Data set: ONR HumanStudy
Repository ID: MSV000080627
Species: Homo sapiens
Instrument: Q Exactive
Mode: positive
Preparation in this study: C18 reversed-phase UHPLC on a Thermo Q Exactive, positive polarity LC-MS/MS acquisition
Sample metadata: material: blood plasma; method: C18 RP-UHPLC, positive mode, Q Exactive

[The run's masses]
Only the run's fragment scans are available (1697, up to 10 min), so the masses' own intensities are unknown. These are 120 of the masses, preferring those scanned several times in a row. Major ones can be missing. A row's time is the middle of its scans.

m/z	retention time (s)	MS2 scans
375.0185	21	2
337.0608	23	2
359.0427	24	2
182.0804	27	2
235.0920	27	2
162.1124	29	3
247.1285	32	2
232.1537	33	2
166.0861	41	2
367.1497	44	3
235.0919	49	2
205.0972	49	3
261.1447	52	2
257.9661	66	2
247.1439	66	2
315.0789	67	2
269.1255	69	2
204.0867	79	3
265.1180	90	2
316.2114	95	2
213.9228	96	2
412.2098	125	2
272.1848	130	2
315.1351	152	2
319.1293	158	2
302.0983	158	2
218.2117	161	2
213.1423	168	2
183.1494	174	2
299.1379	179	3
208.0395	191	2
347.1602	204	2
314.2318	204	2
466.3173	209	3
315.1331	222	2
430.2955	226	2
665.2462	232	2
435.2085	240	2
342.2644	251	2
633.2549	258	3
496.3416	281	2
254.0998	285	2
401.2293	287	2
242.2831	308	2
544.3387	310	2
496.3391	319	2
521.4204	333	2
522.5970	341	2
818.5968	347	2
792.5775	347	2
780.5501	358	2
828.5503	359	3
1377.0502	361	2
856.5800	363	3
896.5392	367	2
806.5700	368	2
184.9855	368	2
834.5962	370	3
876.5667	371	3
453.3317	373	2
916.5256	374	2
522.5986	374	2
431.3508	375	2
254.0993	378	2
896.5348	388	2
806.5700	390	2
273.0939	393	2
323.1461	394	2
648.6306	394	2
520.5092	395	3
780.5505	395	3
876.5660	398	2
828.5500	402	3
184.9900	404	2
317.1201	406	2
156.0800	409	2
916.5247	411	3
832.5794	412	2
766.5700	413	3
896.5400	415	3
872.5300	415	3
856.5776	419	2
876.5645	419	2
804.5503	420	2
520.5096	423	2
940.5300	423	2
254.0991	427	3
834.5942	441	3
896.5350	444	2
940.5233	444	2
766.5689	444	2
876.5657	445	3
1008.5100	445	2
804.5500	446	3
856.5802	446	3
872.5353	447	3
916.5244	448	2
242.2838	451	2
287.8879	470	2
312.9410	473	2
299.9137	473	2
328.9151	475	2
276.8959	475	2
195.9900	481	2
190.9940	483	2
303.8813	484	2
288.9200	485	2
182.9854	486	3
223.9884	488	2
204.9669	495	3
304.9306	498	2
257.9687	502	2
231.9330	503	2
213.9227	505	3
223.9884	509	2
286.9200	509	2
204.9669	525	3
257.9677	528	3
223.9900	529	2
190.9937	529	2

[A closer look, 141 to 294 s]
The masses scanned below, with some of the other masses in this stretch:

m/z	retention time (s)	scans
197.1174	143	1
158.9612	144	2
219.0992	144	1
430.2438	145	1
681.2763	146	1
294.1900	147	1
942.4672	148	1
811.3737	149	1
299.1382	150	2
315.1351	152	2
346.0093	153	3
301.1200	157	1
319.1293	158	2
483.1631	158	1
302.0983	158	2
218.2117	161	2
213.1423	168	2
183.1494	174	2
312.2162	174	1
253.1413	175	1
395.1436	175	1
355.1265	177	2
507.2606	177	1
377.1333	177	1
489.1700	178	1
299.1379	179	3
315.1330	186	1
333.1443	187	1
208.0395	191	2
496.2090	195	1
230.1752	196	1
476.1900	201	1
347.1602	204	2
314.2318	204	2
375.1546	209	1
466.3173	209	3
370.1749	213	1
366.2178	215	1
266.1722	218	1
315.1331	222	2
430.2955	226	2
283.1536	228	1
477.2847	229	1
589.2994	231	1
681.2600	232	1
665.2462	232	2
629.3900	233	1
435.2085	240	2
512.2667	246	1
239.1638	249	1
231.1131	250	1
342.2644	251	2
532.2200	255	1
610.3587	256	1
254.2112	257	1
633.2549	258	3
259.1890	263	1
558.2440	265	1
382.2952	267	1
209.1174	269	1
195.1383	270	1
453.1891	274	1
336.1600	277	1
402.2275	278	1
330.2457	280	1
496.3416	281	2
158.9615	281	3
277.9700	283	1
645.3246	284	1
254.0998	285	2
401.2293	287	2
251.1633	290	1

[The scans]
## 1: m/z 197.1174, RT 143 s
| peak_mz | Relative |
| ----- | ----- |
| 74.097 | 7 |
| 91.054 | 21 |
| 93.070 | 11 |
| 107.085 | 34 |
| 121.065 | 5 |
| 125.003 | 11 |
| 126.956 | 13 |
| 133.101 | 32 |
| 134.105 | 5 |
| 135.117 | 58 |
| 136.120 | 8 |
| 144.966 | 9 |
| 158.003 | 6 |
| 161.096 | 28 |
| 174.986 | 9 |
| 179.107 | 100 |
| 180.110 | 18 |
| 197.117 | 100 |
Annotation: C11H16O3, [M+H]+: Loliolide or an isomer (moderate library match). CC1(C)CC(O)CC2(C)OC(=O)C=C12.
Annotated peaks: m/z 197.117 C11H17O3+ precursor; m/z 179.107 C11H15O2+ (H2O lost); m/z 161.096 C11H13O+ (2 H2O lost); m/z 135.117 C10H15+ (CH2O3 lost); m/z 133.101 C10H13+ (CH2O2 + H2O lost); m/z 121.065 C8H9O+ (C3H8O2 lost); m/z 107.085 C8H11+ (C3H6O3 lost); m/z 93.070 C7H9+; m/z 91.054 C7H7+

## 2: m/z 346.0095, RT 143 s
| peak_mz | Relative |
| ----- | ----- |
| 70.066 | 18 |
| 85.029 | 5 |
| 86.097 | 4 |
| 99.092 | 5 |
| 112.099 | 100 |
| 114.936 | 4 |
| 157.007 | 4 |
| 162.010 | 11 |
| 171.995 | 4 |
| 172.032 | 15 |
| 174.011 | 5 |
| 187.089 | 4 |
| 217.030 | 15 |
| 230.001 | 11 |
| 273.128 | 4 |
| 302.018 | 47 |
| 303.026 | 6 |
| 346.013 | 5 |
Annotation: Probably not a sample metabolite as such: iron adduct ion, FeC10H14N2O8+. This scan alone may not settle the call. Estimated probability 0.69.

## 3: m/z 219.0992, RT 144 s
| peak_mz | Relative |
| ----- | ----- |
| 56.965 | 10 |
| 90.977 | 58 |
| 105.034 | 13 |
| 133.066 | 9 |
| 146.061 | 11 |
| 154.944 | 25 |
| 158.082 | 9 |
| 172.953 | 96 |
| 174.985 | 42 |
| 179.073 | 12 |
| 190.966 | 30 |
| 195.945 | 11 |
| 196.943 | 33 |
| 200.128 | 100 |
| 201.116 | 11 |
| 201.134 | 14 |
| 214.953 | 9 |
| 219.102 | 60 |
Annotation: Elutes with scan 1, and together they fit one molecule, C11H16O3, as [M+H]+ there and [M+Na]+ here. Going by this scan only: No confident formula. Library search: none.

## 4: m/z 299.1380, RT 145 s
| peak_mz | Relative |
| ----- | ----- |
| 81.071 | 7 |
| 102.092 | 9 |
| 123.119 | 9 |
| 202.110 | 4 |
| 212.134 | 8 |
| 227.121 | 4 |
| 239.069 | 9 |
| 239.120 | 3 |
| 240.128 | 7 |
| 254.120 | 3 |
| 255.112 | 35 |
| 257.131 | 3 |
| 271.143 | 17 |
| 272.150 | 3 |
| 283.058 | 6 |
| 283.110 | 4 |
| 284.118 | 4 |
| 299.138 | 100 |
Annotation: Tentative composition C17H19N2O3+. Estimated probability 0.90.
Annotated peaks: m/z 299.138 C17H19N2O3+ precursor; m/z 271.143 C16H19N2O2+ (CO lost); m/z 255.112 C15H15N2O2+ (C2H4O lost); m/z 239.120 C15H15N2O+ (C2H4O2 lost); m/z 239.069 C15H11O3+ (C2H8N2 lost); m/z 202.110 C12H14N2O+•; m/z 102.092 C5H12NO+; m/z 81.071 C6H9+

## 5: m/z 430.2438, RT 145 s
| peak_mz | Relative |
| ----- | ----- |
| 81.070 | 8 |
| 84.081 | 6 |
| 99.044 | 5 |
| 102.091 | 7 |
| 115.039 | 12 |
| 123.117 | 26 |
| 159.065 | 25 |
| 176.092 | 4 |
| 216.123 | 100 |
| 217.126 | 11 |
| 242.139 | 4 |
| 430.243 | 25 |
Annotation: [M+H]+ of C21H35NO8, probably COC(=O)CCC(=O)OCCN1C(C)(C)CC(OC(=O)CCC(=O)OC)CC1(C)C. Estimated probability 0.78. Likely class: Carboxylic acids and derivatives.
Structure candidates for C21H35NO8 [M+H]+, most likely first: 78% COC(=O)CCC(=O)OCCN1C(C)(C)CC(OC(=O)CCC(=O)OC)CC1(C)C; 22% other
Annotated peaks: m/z 430.243 C21H36NO8+ precursor; m/z 242.139 C12H20NO4+; m/z 216.123 C10H18NO4+; m/z 176.092 C7H14NO4+; m/z 159.065 C7H11O4+ (piece *CCOC(=O)CCC(=O)OC); m/z 123.117 C9H15+; m/z 115.039 C5H7O3+ (piece *C(=O)CCC(=O)OC); m/z 102.091 C5H12NO+; m/z 99.044 C5H7O2+; m/z 84.081 C5H10N+ tetrahydropyridinium (piperidine type); m/z 81.070 C6H9+

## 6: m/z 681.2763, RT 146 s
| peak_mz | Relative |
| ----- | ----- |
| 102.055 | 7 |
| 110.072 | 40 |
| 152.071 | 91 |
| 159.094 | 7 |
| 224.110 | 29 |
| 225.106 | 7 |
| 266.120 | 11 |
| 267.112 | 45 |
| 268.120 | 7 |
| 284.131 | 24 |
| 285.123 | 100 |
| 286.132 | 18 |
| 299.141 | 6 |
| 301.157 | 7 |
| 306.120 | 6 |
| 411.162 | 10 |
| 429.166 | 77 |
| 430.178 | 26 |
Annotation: Small ions: 102.055 C4H8NO2+. No confident formula. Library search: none.

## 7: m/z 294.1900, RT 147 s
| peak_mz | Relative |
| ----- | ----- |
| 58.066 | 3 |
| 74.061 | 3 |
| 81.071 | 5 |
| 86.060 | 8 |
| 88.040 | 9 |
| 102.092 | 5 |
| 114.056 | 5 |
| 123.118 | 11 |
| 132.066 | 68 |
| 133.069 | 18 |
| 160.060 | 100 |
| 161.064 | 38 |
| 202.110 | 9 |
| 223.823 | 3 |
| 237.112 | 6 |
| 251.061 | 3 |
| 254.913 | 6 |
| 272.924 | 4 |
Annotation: Small ions: 132.066 C5H10NO3+, 88.040 C3H6NO2+, 86.060 C4H8NO+. No confident formula. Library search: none.

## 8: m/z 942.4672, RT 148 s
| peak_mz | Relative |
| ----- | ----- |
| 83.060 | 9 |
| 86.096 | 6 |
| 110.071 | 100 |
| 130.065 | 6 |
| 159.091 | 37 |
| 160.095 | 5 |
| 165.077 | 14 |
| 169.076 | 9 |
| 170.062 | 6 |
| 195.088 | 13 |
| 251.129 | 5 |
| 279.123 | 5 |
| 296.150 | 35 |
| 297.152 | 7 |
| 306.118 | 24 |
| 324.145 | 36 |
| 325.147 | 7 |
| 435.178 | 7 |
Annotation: Tentatively CC(C)CC(NC(=O)C(CC(C)C)NC(=O)C(CO)NC(=O)C(C)NC(=O)C(CO)NC(=O)C(CCC(=O)O)NC(=O)C(Cc1c[nH]c2ccccc12)NC(=O)C(N)Cc1cnc[nH]1)C(=O)O or a related isomer (C43H63N11O13, [M+H]+). Estimated probability 0.67.
Annotated peaks: m/z 195.088 C8H11N4O2+; m/z 169.076 C11H9N2+; m/z 165.077 C7H9N4O+; m/z 159.091 C10H11N2+; m/z 130.065 C9H8N+; m/z 110.071 C5H8N3+; m/z 86.096 C5H12N+; m/z 83.060 C4H7N2+

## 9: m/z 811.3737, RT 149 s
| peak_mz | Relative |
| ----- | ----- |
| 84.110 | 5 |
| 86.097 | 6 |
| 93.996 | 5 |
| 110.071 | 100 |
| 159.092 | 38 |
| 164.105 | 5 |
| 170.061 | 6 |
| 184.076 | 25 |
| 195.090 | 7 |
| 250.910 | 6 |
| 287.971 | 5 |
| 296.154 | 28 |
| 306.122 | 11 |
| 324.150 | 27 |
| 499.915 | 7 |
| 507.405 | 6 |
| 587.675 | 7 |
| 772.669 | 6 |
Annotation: Ion C37H51N10O11+, likely [M+H]+ of C37H50N10O11; structure open. This scan alone may not settle the call. Estimated probability 0.79.
Annotated peaks: m/z 184.076 C12H10NO+; m/z 170.061 C11H8NO+; m/z 159.092 C10H11N2+; m/z 110.071 C5H8N3+; m/z 86.097 C5H12N+

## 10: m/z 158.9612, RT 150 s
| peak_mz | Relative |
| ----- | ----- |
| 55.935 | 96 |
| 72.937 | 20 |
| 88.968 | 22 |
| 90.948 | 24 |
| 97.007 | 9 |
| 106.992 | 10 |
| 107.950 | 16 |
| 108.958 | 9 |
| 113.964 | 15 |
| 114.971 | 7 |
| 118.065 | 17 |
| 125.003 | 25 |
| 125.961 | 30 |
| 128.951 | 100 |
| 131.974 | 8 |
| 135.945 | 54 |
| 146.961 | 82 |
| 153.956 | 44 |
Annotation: Likely inorganic or metal-containing ion. Estimated probability 0.80.

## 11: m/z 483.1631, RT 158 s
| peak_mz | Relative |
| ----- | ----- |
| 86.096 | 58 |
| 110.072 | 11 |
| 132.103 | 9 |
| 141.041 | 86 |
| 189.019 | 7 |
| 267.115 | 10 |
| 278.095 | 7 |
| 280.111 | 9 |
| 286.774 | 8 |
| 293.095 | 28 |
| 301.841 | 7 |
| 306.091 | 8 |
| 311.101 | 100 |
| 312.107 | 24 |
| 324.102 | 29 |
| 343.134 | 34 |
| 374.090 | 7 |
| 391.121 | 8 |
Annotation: Small ions: 86.096 C5H12N+. Possible markers: 86.096 (leucine or isoleucine immonium). No confident formula. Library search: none.

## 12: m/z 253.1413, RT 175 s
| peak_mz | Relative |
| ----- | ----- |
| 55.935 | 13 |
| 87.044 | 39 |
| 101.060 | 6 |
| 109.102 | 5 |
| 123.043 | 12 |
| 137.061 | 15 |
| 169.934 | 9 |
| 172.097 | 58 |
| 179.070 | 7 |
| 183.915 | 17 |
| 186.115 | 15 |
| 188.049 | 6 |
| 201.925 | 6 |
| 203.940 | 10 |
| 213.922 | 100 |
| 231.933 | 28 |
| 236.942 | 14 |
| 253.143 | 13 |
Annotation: Tentative composition C14H21O4+. This spectrum alone may not be enough to confirm it. Much of the strong signal is not assigned to this ion.

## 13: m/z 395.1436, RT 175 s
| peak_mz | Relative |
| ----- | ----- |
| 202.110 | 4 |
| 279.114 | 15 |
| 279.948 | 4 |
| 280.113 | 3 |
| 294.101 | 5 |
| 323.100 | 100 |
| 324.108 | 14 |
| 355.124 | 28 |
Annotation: Tentative formulas, best first: C18H23N2O8+, score 0.28. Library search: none.

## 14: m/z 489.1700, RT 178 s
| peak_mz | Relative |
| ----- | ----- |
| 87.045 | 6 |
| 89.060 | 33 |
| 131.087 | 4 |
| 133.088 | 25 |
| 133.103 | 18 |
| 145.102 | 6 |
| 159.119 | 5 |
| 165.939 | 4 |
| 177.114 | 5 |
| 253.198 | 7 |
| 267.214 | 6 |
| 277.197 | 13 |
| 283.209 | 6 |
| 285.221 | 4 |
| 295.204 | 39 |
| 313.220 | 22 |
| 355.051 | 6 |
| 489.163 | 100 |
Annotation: Small ions: 89.060 C4H9O2+, 87.045 C4H7O2+. Possible markers: 89.060 (polyethylene glycol unit). No confident formula. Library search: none.

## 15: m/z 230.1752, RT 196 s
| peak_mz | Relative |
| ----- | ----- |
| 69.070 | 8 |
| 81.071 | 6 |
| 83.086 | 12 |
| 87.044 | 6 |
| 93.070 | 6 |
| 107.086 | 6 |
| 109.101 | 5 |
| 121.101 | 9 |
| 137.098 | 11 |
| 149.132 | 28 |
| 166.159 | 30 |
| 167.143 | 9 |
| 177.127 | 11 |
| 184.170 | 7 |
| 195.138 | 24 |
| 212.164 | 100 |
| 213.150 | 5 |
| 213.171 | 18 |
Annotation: Ion C12H24NO3+, likely [M+H]+ of C12H23NO3; structure open. Estimated probability 0.95. Likely class: Fatty Acyls.
Structure candidates for C12H23NO3 [M+H]+, most likely first: 21% 12-amino-12-oxododecanoic acid, NC(=O)CCCCCCCCCCC(=O)O (in silico); 79% other
Annotated peaks: m/z 212.164 C12H22NO2+ (H2O lost); m/z 195.138 C12H19O2+ (H2O + NH3 lost); m/z 184.170 C11H22NO+ (CH2O2 lost); m/z 177.127 C12H17O+ (2 H2O + NH3 lost); m/z 167.143 C11H19O+ (CH5NO2 lost); m/z 166.159 C11H20N+ (CH2O2 + H2O lost); m/z 149.132 C11H17+; m/z 121.101 C9H13+; m/z 109.101 C8H13+; m/z 107.086 C8H11+; m/z 93.070 C7H9+; m/z 87.044 C4H7O2+; m/z 83.086 C6H11+; m/z 81.071 C6H9+; m/z 69.070 C5H9+

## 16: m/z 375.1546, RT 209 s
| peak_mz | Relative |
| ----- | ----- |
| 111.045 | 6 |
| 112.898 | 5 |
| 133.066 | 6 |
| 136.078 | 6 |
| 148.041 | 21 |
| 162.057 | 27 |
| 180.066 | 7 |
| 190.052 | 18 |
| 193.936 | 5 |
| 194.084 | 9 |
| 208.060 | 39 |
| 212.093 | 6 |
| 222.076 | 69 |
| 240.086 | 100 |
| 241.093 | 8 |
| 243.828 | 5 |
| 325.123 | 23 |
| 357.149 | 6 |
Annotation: Ion C19H23N2O6+, likely [M+H]+ of C19H22N2O6; structure open. Estimated probability 0.88.
Structure candidates for C19H22N2O6 [M+H]+, most likely first: 15% COC(=O)C1=C(C)NC(CO)=C(C(=O)OC)C1c1ccc(NC(C)=O)cc1 (in silico); 85% other
Annotated peaks: m/z 240.086 C11H14NO5+; m/z 222.076 C11H12NO4+; m/z 212.093 C10H14NO4+; m/z 208.060 C10H10NO4+; m/z 180.066 C9H10NO3+; m/z 133.066 C9H9O+; m/z 111.045 C6H7O2+

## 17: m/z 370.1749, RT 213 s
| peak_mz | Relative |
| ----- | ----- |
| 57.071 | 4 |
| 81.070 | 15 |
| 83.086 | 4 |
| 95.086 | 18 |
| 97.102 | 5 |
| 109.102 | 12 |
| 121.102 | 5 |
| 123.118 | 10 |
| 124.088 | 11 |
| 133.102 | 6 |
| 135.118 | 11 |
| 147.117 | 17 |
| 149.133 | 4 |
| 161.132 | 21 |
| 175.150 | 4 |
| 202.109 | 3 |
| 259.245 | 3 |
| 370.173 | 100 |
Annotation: Small ions: 161.132 C12H17+, 149.133 C11H17+, 147.117 C11H15+, 133.102 C10H13+, 121.102 C9H13+, 109.102 C8H13+, 97.102 C7H13+, 95.086 C7H11+, 83.086 C6H11+, 81.070 C6H9+, 57.071 C4H9+. No confident formula. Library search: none.

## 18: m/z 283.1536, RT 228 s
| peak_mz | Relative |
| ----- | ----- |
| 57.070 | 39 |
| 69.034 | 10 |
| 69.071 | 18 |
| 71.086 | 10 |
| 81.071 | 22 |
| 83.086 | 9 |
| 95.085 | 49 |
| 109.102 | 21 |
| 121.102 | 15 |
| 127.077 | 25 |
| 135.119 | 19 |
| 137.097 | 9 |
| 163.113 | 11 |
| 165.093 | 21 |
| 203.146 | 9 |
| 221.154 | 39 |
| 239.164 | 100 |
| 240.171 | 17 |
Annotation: Tentative composition C15H23O5+. Estimated probability 0.87.
Annotated peaks: m/z 239.164 C14H23O3+ (CO2 lost); m/z 221.154 C14H21O2+ (CH2O3 lost); m/z 121.102 C9H13+; m/z 109.102 C8H13+; m/z 95.085 C7H11+; m/z 83.086 C6H11+; m/z 81.071 C6H9+; m/z 71.086 C5H11+; m/z 69.071 C5H9+; m/z 69.034 C4H5O+; m/z 57.070 C4H9+

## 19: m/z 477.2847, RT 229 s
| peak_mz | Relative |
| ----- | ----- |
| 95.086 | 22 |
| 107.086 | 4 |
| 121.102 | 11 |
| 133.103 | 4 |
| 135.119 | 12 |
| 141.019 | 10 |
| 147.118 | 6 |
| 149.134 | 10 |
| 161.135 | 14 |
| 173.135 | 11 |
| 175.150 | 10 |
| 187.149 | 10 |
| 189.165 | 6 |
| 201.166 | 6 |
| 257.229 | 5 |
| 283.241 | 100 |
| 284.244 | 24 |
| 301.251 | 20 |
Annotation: Tentative composition C27H41O7+. This scan alone may not settle the call. Estimated probability 0.89.
Structure candidates, most likely first: 15% CC(OC1OC(C(=O)O)C(O)C(O)C1O)C1CCC2C3CC(O)C4CC(O)CCC4(C)C3CCC12C as [M+H-2H2O]+; 9% CC(=O)C1CCC2C3CCC4CC(OC5OC(C(=O)O)C(O)C(O)C5O)CCC4(C)C3CCC12C as [M+H-H2O]+ (in silico); 76% other
Annotated peaks: m/z 301.251 C21H33O+; m/z 283.241 C21H31+; m/z 187.149 C14H19+; m/z 147.118 C11H15+; m/z 107.086 C8H11+; m/z 95.086 C7H11+

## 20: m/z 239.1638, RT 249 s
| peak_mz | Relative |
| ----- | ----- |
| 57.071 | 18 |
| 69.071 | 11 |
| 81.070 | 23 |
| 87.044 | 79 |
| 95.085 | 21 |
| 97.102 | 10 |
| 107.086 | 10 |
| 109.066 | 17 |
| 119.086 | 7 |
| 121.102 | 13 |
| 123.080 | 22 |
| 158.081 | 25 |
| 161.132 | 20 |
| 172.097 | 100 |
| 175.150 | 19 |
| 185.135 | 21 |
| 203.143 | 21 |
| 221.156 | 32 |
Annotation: Tentative composition C14H23O3+. Estimated probability 0.70.
Annotated peaks: m/z 203.143 C14H19O+ (2 H2O lost); m/z 161.132 C12H17+ (C2H6O3 lost); m/z 123.080 C8H11O+; m/z 119.086 C9H11+; m/z 107.086 C8H11+; m/z 97.102 C7H13+; m/z 95.085 C7H11+; m/z 87.044 C4H7O2+; m/z 81.070 C6H9+; m/z 69.071 C5H9+; m/z 57.071 C4H9+

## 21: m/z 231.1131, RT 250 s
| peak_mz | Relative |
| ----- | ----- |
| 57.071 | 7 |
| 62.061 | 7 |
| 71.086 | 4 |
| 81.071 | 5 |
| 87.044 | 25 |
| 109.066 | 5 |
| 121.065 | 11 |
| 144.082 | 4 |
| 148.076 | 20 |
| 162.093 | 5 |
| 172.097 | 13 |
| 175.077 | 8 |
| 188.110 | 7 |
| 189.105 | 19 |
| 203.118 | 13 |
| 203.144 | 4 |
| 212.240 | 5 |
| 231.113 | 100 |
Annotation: Ion C13H15N2O2+, likely [M+H]+ of C13H14N2O2; structure open. Estimated probability 0.77.
Annotated peaks: m/z 231.113 C13H15N2O2+ precursor; m/z 203.118 C12H15N2O+ (CO lost); m/z 148.076 C9H10NO+ (C4H5NO lost); m/z 121.065 C8H9O+; m/z 109.066 C7H9O+; m/z 87.044 C4H7O2+; m/z 81.071 C6H9+; m/z 71.086 C5H11+; m/z 62.061 C2H8NO+; m/z 57.071 C4H9+

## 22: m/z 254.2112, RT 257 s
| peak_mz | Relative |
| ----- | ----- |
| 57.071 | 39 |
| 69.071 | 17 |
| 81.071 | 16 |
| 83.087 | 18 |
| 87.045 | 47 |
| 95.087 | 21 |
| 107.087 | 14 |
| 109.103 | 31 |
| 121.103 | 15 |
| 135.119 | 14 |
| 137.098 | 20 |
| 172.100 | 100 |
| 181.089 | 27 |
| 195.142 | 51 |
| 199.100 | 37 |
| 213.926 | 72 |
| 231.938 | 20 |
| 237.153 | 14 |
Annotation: Small ions: 87.045 C4H7O2+, 83.087 C6H11+, 81.071 C6H9+, 69.071 C5H9+, 57.071 C4H9+. No confident formula. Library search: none.

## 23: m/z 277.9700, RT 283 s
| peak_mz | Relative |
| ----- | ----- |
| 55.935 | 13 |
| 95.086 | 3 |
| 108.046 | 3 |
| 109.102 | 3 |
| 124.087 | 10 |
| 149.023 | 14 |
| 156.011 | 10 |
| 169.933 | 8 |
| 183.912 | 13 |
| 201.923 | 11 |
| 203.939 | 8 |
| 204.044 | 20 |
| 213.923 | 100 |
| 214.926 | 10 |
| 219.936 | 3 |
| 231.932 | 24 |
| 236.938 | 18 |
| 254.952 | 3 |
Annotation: Likely inorganic or metal-containing ion. Estimated probability 0.80.

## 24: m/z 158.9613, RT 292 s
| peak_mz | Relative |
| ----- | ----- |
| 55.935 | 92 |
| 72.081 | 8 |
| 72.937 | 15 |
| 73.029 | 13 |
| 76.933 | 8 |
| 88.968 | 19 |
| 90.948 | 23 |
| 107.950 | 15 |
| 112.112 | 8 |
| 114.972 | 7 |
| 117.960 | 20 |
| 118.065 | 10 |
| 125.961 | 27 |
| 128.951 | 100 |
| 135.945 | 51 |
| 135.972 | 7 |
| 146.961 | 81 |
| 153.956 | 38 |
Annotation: Likely salt cluster ion. Estimated probability 0.80.

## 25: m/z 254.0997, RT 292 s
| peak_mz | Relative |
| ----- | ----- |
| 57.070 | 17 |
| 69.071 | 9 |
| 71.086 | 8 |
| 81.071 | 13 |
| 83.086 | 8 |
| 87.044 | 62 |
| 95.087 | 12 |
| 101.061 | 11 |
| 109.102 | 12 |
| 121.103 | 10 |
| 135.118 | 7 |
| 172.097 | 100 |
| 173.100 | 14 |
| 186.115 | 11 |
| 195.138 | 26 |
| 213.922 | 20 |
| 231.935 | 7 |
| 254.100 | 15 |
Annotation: [M+Na]+ of C10H17NO5; best candidate, uncertain: 2-[acetyl(2-acetyloxyethyl)amino]ethyl acetate, CC(=O)OCCN(CCOC(C)=O)C(C)=O. Estimated probability 0.64.
Structure candidates for C10H17NO5 [M+Na]+, most likely first: 64% 2-[acetyl(2-acetyloxyethyl)amino]ethyl acetate, CC(=O)OCCN(CCOC(C)=O)C(C)=O; 36% other
Annotated peaks: m/z 254.100 C10H17NNaO5+ precursor; m/z 172.097 C8H14NO3+ (C2H3NaO2 lost); m/z 101.061 C5H9O2+; m/z 95.087 C7H11+; m/z 87.044 C4H7O2+; m/z 83.086 C6H11+; m/z 81.071 C6H9+; m/z 71.086 C5H11+; m/z 69.071 C5H9+; m/z 57.070 C4H9+

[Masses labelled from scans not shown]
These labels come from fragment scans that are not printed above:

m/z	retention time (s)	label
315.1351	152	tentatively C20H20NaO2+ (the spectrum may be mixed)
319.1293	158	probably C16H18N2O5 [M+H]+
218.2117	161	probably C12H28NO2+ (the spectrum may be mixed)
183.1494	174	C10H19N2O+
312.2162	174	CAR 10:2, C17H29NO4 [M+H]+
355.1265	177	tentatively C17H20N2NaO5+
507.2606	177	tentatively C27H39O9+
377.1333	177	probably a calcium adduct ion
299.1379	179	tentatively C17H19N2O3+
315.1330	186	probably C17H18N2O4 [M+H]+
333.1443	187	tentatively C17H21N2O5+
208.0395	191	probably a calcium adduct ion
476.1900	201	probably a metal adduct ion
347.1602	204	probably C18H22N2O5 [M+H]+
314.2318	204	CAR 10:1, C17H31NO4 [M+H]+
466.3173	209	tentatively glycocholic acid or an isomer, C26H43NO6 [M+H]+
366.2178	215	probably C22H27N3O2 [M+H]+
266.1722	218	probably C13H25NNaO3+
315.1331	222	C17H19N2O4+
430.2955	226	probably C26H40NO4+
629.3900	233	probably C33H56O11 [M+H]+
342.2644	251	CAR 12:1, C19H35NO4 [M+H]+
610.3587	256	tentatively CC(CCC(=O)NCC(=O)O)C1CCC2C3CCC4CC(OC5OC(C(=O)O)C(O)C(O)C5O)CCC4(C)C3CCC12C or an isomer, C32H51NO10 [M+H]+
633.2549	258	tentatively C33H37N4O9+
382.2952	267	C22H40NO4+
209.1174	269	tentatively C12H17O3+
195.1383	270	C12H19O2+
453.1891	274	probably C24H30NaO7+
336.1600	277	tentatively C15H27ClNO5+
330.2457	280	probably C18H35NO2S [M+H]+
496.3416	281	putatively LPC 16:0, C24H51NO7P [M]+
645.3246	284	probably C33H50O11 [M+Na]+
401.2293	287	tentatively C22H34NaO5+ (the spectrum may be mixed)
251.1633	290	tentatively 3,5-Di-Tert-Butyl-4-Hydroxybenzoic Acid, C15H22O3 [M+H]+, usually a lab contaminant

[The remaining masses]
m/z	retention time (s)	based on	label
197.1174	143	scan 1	tentatively Loliolide or an isomer, C11H16O3 [M+H]+
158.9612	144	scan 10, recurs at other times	probably an inorganic or metal-containing ion (perhaps background, or a peak's tail)
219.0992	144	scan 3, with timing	probably [M+Na]+ of the molecule that gives 197.1174 (tentatively Loliolide or an isomer)
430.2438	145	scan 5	likely COC(=O)CCC(=O)OCCN1C(C)(C)CC(OC(=O)CCC(=O)OC)CC1(C)C, C21H35NO8 [M+H]+, usually a lab contaminant
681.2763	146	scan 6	unknown
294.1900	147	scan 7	unknown
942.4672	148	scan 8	tentatively CC(C)CC(NC(=O)C(CC(C)C)NC(=O)C(CO)NC(=O)C(C)NC(=O)C(CO)NC(=O)C(CCC(=O)O)NC(=O)C(Cc1c[nH]c2ccccc12)NC(=O)C(N)Cc1cnc[nH]1)C(=O)O or an isomer, C43H63N11O13 [M+H]+
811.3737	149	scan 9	probably C37H50N10O11 [M+H]+
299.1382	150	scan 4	tentatively C17H19N2O3+
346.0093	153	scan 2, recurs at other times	probably an iron adduct ion (perhaps background, or a peak's tail)
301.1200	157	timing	probably [M+H-H2O]+ of the molecule that gives 319.1293 (C16H18N2O5)
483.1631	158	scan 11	unknown
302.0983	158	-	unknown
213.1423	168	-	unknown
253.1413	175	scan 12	tentatively C14H21O4+ (the spectrum may be mixed)
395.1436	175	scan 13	unknown
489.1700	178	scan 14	unknown
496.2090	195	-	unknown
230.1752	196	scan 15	probably C12H23NO3 [M+H]+
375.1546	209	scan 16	probably C19H22N2O6 [M+H]+
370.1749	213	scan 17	unknown
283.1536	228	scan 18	tentatively C15H23O5+
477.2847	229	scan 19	tentatively C27H41O7+
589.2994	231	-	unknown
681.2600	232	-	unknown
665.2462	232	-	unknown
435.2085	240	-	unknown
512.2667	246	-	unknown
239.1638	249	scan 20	tentatively C14H23O3+
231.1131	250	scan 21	probably C13H14N2O2 [M+H]+
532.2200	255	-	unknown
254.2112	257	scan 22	unknown
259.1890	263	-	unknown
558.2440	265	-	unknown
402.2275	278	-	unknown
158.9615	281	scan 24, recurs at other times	probably a salt cluster ion (perhaps background, or a peak's tail)
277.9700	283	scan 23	probably an inorganic or metal-containing ion
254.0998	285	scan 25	tentatively 2-[acetyl(2-acetyloxyethyl)amino]ethyl acetate, C10H17NO5 [M+Na]+, usually a lab contaminant

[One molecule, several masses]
- At 143 s, 2 masses probably come from one molecule, tentatively Loliolide or an isomer (C11H16O3): 197.1174 [M+H]+ and 219.0992 [M+Na]+.
- At 158 s, 2 masses probably come from one molecule, C16H18N2O5: 319.1293 [M+H]+ and 301.1200 [M+H-H2O]+.